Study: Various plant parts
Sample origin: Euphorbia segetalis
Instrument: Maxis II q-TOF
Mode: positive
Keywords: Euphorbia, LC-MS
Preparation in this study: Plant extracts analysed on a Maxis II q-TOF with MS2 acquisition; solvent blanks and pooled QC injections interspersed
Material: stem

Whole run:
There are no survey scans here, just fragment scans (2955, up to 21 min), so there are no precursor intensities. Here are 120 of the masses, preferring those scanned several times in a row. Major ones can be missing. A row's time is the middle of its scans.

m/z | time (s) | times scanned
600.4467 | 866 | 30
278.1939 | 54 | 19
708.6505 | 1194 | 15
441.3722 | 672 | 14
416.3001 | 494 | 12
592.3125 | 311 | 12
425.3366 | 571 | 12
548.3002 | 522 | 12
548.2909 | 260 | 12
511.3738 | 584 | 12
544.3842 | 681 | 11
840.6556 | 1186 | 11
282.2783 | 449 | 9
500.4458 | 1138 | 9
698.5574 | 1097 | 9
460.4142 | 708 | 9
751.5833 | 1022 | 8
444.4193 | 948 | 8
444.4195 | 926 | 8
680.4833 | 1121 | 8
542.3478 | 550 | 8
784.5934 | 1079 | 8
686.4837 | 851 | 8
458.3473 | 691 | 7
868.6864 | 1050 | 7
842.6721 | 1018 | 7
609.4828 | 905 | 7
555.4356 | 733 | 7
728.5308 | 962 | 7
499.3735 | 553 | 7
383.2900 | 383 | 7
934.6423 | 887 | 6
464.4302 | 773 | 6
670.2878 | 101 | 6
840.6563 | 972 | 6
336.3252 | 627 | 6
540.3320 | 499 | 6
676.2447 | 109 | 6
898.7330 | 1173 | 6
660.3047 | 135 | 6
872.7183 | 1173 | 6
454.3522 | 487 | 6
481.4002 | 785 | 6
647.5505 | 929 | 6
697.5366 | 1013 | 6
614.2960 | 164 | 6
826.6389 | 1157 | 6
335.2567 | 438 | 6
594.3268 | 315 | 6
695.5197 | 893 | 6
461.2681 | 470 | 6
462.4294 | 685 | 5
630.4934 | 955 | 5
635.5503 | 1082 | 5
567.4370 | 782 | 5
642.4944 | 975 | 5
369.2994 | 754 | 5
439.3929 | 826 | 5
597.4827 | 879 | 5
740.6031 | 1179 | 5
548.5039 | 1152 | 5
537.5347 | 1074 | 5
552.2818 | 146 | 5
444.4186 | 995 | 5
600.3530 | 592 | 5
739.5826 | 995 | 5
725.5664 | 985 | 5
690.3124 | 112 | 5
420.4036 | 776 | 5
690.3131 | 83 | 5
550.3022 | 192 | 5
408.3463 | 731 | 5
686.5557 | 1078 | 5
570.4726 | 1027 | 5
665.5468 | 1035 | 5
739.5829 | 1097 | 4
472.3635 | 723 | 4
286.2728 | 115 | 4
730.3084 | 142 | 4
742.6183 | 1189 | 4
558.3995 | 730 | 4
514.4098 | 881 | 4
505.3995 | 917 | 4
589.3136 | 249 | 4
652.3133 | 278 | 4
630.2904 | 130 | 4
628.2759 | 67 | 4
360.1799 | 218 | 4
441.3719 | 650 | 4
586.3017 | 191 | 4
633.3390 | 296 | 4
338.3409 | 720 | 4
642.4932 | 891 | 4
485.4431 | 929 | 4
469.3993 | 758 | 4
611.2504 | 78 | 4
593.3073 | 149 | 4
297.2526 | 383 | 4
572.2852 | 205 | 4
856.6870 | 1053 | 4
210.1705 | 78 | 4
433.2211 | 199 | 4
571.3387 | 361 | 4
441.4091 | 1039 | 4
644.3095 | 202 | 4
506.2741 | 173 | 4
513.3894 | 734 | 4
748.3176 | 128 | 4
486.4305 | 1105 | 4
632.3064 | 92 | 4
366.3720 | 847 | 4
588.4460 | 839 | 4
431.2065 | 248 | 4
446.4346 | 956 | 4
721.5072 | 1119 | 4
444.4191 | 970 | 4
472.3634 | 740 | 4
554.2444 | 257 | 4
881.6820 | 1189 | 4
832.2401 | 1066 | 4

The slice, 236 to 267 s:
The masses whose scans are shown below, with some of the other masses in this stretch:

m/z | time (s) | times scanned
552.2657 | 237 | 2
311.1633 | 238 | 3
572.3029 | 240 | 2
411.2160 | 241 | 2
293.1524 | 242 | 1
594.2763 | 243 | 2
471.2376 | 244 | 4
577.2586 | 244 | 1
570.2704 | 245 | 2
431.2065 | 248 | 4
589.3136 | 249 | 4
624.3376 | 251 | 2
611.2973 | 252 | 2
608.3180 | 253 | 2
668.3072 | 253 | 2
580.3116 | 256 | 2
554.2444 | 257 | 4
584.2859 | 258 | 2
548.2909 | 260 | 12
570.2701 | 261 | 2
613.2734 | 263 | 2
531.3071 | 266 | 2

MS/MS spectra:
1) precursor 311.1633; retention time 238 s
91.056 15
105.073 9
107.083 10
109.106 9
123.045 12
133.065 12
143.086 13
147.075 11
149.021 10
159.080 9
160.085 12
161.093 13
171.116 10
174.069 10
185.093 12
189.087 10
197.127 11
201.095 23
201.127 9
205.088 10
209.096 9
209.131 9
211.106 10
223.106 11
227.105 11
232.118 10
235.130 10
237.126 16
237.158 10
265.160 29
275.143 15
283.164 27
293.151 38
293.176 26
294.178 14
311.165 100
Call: Neutral losses: H2O to 293.151, 2 H2O to 275.143. Tentative composition C20H23O3+.

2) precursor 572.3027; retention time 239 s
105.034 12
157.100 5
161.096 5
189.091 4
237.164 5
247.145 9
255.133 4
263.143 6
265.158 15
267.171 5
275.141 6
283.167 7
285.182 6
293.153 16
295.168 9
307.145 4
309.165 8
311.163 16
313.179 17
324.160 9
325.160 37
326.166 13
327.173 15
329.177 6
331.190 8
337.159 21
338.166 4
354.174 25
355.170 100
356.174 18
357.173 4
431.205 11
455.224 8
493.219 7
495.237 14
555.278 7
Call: Candidate ion formulas, none certain: C35H42NO6+, score 0.19.

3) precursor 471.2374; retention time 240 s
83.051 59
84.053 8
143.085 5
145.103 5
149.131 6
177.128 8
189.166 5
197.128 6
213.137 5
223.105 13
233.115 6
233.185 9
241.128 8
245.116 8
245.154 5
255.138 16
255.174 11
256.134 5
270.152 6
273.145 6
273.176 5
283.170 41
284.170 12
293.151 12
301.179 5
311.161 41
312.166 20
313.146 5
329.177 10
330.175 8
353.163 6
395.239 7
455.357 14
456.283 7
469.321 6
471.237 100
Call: Tentative composition C27H35O7+. (p = 0.77)

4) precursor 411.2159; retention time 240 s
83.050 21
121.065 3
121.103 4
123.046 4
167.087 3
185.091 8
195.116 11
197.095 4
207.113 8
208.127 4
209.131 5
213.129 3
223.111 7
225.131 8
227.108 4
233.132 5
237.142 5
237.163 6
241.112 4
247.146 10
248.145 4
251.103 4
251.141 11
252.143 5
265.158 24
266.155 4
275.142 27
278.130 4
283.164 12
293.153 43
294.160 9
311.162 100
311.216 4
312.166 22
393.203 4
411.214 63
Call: Neutral losses: C6H10O4 to 265.158. Tentative composition C25H31O5+. (p = 0.82)

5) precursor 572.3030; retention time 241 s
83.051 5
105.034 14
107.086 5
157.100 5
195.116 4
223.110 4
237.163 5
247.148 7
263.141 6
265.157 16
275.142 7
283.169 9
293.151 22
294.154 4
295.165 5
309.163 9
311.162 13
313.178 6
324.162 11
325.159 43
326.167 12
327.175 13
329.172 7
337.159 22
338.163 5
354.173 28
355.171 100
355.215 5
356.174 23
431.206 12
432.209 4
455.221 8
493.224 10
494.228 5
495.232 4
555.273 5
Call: Fragments with one fitting formula: 107.086 C8H11+. Candidate ion formulas, none certain: C35H42NO6+, score 0.11.

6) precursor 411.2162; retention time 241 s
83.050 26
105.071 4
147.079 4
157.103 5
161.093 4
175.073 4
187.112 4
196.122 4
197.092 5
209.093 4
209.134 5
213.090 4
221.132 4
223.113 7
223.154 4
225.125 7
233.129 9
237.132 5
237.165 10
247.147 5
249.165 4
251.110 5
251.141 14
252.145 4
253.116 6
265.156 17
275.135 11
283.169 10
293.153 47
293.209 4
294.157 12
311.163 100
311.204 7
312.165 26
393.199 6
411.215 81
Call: Neutral losses: C6H10O4 to 265.156. Tentative composition C25H31O5+. This scan alone may not settle the call. (p = 0.80)

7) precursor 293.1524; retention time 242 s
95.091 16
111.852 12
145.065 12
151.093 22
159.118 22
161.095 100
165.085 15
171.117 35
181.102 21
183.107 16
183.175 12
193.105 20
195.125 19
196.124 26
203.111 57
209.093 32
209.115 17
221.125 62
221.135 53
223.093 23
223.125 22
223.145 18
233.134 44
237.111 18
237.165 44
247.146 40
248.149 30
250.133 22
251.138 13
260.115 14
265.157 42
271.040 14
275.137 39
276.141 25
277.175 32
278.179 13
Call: Neutral losses: CO to 265.157, CH2O2 to 247.146.

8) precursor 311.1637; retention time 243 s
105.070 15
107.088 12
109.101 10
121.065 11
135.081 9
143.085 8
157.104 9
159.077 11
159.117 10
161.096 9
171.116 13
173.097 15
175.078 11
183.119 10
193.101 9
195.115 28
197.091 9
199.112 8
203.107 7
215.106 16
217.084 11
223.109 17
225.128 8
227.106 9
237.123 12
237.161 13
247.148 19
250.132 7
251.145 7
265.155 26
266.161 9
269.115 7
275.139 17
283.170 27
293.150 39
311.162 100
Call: Ion formula C20H23O3+; adduct and structure open. (p = 0.95)

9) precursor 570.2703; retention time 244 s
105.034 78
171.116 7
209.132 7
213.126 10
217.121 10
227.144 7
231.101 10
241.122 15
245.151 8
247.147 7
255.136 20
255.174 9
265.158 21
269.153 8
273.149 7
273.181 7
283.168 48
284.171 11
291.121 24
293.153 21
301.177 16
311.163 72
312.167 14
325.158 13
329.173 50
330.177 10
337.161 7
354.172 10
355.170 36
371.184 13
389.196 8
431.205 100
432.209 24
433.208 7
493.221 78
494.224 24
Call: C31H40NO9+; most likely C31H36O9 as [M+NH4]+. No structure assigned. (p = 0.99) Likely class: Prenol lipids.

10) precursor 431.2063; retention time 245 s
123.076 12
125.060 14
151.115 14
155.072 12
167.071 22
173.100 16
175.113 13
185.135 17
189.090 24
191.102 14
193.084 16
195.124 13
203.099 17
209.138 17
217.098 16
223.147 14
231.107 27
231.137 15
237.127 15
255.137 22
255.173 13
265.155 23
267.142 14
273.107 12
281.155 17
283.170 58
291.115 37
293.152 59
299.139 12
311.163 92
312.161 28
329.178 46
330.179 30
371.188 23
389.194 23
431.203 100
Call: Ion formula C24H31O7+; adduct and structure open. (p = 0.93)

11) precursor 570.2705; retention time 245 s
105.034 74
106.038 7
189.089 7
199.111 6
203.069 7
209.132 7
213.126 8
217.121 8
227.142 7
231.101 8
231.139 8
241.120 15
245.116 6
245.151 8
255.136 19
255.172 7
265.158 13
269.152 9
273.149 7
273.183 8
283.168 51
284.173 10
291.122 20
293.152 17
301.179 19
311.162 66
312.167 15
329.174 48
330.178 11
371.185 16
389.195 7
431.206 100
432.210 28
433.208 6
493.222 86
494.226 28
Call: C31H40NO9+; most likely C31H36O9 as [M+NH4]+. No structure assigned. (p = 1.00) Likely class: Prenol lipids.

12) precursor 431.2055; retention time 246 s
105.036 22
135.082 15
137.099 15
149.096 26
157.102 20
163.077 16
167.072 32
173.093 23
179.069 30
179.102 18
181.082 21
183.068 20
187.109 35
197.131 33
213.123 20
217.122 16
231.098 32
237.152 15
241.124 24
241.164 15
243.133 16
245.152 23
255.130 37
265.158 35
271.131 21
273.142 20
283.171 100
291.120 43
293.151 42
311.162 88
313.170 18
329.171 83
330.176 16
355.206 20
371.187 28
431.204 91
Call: Neutral losses: C2H4O2 to 371.187. Tentative composition C24H31O7+. (p = 0.84)

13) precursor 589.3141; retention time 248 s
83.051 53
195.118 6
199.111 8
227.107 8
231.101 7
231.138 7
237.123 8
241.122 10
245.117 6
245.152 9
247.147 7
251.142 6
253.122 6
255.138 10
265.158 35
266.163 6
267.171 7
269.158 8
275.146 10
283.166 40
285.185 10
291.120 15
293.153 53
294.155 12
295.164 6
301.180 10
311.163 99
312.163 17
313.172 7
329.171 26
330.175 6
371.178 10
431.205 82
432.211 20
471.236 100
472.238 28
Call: Ion formula C31H45N2O9+; adduct and structure open. This ion alone may not settle the call. (p = 0.92)

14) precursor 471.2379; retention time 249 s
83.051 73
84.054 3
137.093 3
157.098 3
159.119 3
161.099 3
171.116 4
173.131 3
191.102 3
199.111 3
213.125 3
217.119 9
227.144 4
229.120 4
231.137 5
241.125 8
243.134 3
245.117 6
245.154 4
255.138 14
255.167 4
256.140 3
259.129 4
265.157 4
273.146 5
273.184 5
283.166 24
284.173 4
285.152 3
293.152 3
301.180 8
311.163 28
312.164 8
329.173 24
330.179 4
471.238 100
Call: Ion formula C27H35O7+; adduct and structure open. (p = 0.98)

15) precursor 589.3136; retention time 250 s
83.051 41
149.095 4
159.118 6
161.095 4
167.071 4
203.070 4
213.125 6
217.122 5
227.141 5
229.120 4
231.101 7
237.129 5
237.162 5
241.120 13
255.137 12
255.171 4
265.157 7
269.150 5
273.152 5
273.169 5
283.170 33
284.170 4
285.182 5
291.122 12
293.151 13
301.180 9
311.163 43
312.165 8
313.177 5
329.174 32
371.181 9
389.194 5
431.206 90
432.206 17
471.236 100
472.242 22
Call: Tentative composition C31H45N2O9+. This ion alone may not settle the call. (p = 0.60)

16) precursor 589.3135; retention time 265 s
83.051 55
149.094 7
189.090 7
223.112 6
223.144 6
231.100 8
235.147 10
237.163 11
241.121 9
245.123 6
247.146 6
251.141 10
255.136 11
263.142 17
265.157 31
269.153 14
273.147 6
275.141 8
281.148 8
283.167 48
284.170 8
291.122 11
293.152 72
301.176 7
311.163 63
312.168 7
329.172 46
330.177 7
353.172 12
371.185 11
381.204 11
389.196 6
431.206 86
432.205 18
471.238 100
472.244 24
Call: Candidate ion formulas, none certain: C36H45O7+, score 0.15.

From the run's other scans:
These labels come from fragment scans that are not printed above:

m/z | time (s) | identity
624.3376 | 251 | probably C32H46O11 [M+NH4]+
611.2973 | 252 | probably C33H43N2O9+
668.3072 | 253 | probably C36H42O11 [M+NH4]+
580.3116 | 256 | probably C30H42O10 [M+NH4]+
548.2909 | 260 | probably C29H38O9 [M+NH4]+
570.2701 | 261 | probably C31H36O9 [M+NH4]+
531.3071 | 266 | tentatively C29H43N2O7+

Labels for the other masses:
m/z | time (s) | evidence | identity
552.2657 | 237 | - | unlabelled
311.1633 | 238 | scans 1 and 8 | tentatively C20H23O3+
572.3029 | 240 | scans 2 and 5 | unlabelled
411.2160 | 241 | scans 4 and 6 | tentatively C25H31O5+
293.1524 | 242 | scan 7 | unlabelled
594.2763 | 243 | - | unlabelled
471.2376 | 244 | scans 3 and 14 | tentatively C27H35O7+
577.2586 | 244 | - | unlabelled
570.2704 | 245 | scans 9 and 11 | probably C31H36O9 [M+NH4]+
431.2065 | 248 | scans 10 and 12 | C24H31O7+
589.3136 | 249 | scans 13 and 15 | probably C31H45N2O9+
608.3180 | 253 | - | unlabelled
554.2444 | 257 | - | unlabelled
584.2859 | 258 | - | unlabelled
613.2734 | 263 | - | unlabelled